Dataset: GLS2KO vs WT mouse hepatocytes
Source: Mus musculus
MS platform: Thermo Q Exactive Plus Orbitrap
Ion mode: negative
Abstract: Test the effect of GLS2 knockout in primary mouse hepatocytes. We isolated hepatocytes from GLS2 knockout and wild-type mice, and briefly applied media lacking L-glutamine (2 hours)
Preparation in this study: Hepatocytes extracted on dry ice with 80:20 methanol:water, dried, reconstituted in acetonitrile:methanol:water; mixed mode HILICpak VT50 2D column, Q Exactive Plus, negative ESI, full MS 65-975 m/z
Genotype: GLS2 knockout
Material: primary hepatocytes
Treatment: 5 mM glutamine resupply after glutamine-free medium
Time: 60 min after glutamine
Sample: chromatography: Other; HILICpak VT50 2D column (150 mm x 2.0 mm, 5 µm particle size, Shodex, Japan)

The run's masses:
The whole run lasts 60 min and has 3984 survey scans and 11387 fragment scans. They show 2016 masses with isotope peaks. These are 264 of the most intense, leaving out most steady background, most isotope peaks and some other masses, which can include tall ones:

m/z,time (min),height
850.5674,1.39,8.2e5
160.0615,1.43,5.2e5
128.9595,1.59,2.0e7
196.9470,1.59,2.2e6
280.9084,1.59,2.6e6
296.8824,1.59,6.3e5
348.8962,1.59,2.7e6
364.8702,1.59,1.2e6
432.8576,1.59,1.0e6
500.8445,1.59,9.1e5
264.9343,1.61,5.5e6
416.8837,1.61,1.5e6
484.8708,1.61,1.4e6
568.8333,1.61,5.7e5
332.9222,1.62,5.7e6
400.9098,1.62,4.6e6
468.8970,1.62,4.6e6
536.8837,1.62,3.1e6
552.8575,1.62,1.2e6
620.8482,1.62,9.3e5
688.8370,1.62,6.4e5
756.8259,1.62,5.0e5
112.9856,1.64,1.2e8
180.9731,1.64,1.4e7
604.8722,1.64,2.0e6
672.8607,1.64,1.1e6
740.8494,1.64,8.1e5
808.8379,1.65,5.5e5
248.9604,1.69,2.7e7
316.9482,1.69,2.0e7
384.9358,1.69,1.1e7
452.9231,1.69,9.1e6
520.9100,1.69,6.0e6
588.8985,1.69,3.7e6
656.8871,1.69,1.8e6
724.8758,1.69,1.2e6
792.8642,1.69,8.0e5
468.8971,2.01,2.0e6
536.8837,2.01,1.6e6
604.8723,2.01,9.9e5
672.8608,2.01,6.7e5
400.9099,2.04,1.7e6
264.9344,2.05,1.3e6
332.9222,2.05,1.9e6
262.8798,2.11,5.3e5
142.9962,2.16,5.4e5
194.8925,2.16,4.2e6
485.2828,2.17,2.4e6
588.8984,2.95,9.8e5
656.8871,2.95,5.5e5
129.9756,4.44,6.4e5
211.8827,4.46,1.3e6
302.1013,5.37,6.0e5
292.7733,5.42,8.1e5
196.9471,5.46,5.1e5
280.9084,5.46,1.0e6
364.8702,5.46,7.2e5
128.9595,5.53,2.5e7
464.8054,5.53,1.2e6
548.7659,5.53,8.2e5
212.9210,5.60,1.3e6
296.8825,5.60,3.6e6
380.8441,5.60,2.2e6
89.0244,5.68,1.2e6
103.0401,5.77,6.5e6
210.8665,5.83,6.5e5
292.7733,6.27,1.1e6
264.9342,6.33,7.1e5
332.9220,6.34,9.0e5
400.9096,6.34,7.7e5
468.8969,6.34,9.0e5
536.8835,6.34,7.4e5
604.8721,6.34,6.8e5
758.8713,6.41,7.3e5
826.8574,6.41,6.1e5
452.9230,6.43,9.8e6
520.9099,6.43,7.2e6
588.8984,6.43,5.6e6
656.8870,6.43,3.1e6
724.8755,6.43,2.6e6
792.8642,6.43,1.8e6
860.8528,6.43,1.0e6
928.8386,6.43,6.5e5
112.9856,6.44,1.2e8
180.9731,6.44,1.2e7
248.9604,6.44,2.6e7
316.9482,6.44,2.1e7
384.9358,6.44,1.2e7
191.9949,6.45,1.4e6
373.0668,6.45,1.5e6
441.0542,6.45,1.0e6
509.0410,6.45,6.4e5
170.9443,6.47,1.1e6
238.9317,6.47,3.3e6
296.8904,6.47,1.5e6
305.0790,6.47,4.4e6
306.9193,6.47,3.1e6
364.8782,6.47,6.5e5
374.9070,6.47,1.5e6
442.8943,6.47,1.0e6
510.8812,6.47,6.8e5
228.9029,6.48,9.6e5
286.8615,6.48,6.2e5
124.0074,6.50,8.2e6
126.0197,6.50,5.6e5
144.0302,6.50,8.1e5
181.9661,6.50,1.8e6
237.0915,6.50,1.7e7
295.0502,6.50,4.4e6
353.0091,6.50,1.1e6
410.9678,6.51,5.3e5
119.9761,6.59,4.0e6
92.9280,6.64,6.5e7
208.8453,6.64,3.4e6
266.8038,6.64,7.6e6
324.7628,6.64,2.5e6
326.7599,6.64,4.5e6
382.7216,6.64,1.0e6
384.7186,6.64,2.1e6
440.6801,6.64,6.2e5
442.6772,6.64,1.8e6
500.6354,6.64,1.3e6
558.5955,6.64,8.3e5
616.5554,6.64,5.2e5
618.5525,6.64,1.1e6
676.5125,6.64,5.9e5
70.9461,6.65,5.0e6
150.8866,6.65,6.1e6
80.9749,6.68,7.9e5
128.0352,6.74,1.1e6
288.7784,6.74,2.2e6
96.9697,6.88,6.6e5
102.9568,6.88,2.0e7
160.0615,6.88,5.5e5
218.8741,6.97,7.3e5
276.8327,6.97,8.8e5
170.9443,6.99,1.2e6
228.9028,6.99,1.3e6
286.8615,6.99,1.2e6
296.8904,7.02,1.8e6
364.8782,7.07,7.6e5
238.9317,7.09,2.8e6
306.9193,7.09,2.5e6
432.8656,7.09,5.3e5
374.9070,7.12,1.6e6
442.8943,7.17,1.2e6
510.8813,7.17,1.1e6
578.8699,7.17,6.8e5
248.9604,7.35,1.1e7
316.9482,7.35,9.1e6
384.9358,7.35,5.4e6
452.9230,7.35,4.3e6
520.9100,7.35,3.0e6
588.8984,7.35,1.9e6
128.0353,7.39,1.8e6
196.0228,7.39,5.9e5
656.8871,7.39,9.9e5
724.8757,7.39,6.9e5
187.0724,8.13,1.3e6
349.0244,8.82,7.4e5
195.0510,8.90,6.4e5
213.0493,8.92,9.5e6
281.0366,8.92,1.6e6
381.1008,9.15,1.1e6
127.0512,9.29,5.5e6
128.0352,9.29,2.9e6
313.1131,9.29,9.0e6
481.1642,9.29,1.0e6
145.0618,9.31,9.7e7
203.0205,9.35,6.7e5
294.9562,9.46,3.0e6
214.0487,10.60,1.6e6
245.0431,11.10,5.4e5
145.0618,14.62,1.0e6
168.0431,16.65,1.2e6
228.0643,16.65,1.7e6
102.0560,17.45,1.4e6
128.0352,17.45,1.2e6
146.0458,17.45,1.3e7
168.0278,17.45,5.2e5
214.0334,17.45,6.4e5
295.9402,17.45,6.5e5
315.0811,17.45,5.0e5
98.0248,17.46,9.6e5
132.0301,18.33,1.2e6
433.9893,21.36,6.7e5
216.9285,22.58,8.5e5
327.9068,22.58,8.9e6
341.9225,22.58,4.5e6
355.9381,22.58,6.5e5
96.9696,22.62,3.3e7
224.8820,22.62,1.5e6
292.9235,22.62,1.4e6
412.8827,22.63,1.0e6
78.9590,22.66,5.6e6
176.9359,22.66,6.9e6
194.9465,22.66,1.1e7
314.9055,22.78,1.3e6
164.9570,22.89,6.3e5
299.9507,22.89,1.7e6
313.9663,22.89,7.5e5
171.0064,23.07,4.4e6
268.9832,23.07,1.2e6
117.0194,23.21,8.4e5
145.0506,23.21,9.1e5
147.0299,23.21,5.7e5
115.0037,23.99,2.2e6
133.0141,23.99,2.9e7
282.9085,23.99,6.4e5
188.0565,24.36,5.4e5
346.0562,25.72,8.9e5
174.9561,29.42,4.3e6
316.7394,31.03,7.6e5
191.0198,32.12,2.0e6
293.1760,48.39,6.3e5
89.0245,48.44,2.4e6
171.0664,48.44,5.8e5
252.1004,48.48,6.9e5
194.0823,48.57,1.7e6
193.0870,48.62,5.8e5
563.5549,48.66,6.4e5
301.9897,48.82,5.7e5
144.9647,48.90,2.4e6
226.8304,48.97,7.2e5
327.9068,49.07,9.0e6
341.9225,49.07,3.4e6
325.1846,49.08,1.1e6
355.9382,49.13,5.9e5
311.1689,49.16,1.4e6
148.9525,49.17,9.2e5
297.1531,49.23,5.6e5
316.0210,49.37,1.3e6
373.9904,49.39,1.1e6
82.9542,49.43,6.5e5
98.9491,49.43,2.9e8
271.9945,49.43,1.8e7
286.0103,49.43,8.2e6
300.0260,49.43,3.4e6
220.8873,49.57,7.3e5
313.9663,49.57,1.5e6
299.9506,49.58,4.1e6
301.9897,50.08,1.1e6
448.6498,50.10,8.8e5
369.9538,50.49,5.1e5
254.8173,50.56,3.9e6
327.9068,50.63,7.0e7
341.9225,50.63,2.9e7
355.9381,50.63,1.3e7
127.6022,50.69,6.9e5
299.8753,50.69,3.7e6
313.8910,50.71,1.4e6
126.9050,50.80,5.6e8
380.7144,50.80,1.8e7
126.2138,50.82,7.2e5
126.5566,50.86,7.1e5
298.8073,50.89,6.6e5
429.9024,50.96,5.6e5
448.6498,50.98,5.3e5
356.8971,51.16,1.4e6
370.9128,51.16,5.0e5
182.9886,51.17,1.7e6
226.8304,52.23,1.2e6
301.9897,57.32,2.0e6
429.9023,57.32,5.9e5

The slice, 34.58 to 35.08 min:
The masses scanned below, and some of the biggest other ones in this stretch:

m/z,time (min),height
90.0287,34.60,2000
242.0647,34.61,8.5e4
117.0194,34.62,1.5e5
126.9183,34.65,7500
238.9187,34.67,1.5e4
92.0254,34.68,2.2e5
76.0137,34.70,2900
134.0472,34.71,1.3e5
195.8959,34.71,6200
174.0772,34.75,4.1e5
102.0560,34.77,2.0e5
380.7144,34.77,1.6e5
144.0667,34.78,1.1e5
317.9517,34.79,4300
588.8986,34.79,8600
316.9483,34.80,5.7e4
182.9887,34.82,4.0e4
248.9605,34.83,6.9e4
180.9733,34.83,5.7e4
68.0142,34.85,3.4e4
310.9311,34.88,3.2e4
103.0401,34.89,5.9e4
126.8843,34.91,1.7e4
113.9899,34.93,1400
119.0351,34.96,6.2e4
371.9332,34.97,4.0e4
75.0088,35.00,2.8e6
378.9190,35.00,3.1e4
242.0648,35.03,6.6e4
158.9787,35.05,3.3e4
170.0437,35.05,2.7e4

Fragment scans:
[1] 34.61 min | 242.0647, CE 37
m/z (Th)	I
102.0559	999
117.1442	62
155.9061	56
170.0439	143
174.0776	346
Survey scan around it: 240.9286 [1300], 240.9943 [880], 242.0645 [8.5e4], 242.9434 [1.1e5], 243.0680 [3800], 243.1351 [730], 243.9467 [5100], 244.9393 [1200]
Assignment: Likely formula C7H13NO4 ([M-H+HCOONa]-, ion C8H13NNaO6-). This ion alone may not settle the call.
Fragment ions:
- 174.0776 C7H12NO4-
- 170.0439 C5H9NNaO4-
- 102.0559 C4H8NO2-

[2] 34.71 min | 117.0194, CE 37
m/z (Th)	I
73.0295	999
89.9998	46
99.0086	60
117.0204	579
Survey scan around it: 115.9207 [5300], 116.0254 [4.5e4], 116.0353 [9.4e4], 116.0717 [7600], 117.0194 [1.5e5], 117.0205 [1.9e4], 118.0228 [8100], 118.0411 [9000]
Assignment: Likely formula C4H6O4 ([M-H]-, ion C4H5O4-).
Possible structures for C4H6O4 [M-H]- (probability):
- Succinic acid, O=C(O)CCC(=O)O, p=48%
- Methylmalonic acid, CC(C(=O)O)C(=O)O, p=6%
- CC(O)C(=O)C(=O)O, p=6%
- something else, p=40%
Fragment ions:
- 117.0204 C4H5O4- (precursor)
- 99.0086 C4H3O3-
- 73.0295 C3H5O2-

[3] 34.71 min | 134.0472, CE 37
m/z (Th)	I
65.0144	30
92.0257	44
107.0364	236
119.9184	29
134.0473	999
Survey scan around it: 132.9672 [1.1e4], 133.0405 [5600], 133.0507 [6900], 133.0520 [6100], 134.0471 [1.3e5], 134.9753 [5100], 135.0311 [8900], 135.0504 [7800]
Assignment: Adenine, Nc1nc[nH]c2ncnc1-2; C5H5N5, [M-H]-. No standard was run.
Possible structures for C5H5N5 [M-H]- (probability):
- Adenine, Nc1nc[nH]c2ncnc1-2, p=94%
- something else, p=6%
Fragment ions:
- 134.0473 C5H4N5- (precursor)
- 107.0364 C4H3N4-
- 92.0257 C4H2N3-
- 65.0144 C3HN2-

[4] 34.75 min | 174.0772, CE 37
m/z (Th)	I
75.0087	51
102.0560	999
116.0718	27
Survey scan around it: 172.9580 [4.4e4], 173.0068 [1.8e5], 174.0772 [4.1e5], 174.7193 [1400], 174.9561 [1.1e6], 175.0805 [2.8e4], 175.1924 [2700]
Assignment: Likely formula C7H13NO4 ([M-H]-, ion C7H12NO4-).
Fragment ions:
- 102.0560 C4H8NO2-
- 75.0087 C2H3O3-

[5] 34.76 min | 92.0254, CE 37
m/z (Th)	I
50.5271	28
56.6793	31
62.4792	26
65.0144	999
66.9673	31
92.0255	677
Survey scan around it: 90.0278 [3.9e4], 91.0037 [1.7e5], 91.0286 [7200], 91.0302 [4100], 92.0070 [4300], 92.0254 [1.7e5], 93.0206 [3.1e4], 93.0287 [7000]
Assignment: Composition C4H2N3-; not identified further. May be an in-source fragment.
Fragment ions:
- 92.0255 C4H2N3- (precursor)
- 65.0144 C3HN2-

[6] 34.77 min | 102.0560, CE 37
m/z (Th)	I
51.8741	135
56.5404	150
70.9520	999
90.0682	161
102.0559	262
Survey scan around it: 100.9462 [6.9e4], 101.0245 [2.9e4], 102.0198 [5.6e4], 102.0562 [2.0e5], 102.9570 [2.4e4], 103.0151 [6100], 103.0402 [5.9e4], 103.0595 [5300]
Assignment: Composition C4H8NO2-; not identified further. May be an in-source fragment. Some main peaks are unassigned, so the spectrum may be mixed.

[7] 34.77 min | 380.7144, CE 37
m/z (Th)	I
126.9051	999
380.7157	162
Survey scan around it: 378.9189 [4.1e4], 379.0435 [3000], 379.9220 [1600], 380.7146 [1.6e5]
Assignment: Reads as inorganic or metal-containing ion.

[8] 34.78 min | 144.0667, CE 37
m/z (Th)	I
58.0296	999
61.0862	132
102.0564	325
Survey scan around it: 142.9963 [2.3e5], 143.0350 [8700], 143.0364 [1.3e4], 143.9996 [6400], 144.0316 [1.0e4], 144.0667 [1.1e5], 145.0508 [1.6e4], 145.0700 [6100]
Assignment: Likely formula C6H11NO3 ([M-H]-, ion C6H10NO3-).
Possible structures for C6H11NO3 [M-H]- (probability):
- 4-acetamidobutanoate, CC(=O)NCCCC(=O)O, p=36%
- 2-acetamidobutanoic acid, CCC(NC(C)=O)C(=O)O, p=21%
- something else, p=43%
Fragment ions:
- 102.0564 C4H8NO2-
- 58.0296 C2H4NO-

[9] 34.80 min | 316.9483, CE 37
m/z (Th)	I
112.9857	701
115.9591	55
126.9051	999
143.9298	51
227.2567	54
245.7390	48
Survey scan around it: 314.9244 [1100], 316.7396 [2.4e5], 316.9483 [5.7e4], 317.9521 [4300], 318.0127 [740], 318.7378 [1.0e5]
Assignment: Reads as inorganic or metal-containing ion. The spectrum may be mixed.

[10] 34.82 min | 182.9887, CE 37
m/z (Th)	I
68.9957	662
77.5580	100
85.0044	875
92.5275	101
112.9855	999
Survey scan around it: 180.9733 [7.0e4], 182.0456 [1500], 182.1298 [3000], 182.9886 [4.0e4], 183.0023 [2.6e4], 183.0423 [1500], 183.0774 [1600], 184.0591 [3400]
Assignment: Composition C3HF6O2-; not identified further.
Fragment ions:
- 112.9855 C2F3O2-
- 68.9957 CF3-

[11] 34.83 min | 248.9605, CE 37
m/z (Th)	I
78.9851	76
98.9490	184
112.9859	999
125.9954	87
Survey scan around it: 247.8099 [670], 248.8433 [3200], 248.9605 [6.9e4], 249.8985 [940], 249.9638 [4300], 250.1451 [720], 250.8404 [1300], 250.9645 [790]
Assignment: Reads as inorganic or metal-containing ion.

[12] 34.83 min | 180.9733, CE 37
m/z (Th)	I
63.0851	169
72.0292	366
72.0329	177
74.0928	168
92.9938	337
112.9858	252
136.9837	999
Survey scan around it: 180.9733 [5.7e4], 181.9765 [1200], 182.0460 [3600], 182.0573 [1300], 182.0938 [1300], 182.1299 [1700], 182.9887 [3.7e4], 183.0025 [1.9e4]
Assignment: Likely formula C2HF3O2 ([M-H+HCOONa]-, ion C3HF3NaO4-). This ion alone may not settle the call.
Fragment ions:
- 136.9837 C2HF3NaO2-
- 112.9858 C2F3O2-

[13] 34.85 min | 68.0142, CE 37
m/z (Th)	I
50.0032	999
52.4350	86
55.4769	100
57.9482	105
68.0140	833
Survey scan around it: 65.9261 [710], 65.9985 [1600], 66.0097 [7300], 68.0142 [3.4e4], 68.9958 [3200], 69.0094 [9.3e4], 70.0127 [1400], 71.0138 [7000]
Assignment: Likely formula C3H3NO ([M-H]-, ion C3H2NO-).
Possible structures for C3H3NO [M-H]- (probability):
- Propiolamide, C#CC(N)=O, p=5%
- 2-aminocycloprop-2-en-1-one, Nc1cc1=O, p=5%
- something else, p=90%
Fragment ions:
- 68.0140 C3H2NO- (precursor)
- 50.0032 C3N-

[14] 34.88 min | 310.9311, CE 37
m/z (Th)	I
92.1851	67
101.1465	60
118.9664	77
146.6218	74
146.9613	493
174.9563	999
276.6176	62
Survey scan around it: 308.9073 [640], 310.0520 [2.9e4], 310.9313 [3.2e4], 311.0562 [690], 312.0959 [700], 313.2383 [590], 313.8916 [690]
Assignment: Reads as inorganic or metal-containing ion.

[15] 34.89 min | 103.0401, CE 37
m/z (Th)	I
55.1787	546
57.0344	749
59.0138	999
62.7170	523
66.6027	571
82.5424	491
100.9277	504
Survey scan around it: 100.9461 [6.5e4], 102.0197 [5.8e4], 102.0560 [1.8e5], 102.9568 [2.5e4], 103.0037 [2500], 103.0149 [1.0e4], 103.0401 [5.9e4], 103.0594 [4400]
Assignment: Composition C4H7O3-; not identified further. Some main peaks are unassigned, so the spectrum may be mixed.

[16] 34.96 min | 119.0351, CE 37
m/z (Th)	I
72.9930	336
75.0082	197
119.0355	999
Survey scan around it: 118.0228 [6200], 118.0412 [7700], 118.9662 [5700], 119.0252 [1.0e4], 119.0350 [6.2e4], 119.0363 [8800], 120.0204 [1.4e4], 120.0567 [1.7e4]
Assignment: Composition C4H7O4-; not identified further.
Fragment ions:
- 119.0355 C4H7O4- (precursor)
- 75.0082 C2H3O3-
- 72.9930 C2HO3-

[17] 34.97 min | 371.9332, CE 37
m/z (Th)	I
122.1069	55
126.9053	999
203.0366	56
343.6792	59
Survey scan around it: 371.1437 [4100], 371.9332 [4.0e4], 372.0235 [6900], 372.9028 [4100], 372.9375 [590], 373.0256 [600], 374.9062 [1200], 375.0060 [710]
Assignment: Reads as inorganic or metal-containing ion.

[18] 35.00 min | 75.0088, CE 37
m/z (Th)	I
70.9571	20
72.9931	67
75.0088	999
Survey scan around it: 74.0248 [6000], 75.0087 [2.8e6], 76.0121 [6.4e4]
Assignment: Composition C2H3O3-; not identified further. May be an in-source fragment.

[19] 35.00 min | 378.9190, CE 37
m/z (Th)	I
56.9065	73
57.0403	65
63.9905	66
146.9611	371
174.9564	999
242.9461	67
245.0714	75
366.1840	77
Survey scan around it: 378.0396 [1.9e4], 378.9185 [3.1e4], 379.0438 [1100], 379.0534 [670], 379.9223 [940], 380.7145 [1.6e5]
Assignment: Reads as inorganic or metal-containing ion.

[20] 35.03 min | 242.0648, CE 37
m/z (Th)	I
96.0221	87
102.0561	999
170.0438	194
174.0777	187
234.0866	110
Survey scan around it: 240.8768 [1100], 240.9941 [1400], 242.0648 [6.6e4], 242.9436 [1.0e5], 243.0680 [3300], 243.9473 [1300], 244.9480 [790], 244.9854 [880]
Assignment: Likely formula C7H13NO4 ([M-H+HCOONa]-, ion C8H13NNaO6-). This ion alone may not settle the call.
Fragment ions:
- 174.0777 C7H12NO4-
- 170.0438 C5H9NNaO4-
- 102.0561 C4H8NO2-

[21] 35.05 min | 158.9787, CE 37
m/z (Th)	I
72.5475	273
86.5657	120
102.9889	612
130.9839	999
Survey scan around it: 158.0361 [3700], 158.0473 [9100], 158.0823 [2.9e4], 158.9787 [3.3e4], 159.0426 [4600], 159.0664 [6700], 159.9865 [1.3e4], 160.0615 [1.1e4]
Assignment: Reads as magnesium adduct ion (MgC3H3O6-).

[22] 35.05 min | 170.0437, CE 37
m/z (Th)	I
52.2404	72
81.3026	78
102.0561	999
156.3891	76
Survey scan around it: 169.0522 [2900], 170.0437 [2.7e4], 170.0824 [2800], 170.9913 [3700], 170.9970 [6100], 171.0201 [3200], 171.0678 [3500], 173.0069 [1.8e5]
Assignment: Ion formula probably C5H9NNaO4-. This ion alone may not settle the call.
Fragment ions:
- 102.0561 C4H8NO2-

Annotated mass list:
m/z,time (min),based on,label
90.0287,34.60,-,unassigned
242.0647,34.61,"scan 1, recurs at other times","probably C7H13NO4 [M-H+HCOONa]- (perhaps background, or a peak's tail)"
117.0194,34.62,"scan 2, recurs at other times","probably C4H6O4 [M-H]- (perhaps background, or a peak's tail)"
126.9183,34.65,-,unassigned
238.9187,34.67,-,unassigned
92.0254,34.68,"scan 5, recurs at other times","probably C4H2N3- (perhaps background, or a peak's tail)"
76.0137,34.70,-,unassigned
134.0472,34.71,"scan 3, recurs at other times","Adenine, C5H5N5 [M-H]- (perhaps background, or a peak's tail)"
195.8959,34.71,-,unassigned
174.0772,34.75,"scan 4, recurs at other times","probably C7H13NO4 [M-H]- (perhaps background, or a peak's tail)"
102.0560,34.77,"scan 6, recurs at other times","probably C4H8NO2- (the spectrum may be mixed) (perhaps background, or a peak's tail)"
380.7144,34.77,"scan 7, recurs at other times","probably an inorganic or metal-containing ion (perhaps background, or a peak's tail)"
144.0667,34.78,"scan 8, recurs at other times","probably C6H11NO3 [M-H]- (perhaps background, or a peak's tail)"
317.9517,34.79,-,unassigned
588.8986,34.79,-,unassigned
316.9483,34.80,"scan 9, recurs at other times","probably an inorganic or metal-containing ion (perhaps background, or a peak's tail)"
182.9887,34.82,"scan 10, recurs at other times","C3HF6O2- (perhaps background, or a peak's tail)"
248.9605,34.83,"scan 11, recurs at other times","probably an inorganic or metal-containing ion (perhaps background, or a peak's tail)"
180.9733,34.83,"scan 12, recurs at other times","probably C2HF3O2 [M-H+HCOONa]- (perhaps background, or a peak's tail)"
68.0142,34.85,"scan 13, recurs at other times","probably C3H3NO [M-H]- (perhaps background, or a peak's tail)"
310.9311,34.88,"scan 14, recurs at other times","probably an inorganic or metal-containing ion (perhaps background, or a peak's tail)"
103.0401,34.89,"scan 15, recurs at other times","probably C4H7O3- (the spectrum may be mixed) (perhaps background, or a peak's tail)"
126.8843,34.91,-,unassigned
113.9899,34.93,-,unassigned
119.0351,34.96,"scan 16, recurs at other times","C4H7O4- (perhaps background, or a peak's tail)"
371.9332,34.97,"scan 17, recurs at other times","probably an inorganic or metal-containing ion (perhaps background, or a peak's tail)"
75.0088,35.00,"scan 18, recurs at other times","probably C2H3O3- (perhaps background, or a peak's tail)"
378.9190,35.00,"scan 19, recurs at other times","probably an inorganic or metal-containing ion (perhaps background, or a peak's tail)"
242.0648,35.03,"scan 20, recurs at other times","probably C7H13NO4 [M-H+HCOONa]- (perhaps background, or a peak's tail)"
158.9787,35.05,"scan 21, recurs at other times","probably a magnesium adduct ion (perhaps background, or a peak's tail)"
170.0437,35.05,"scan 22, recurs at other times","tentatively C5H9NNaO4- (perhaps background, or a peak's tail)"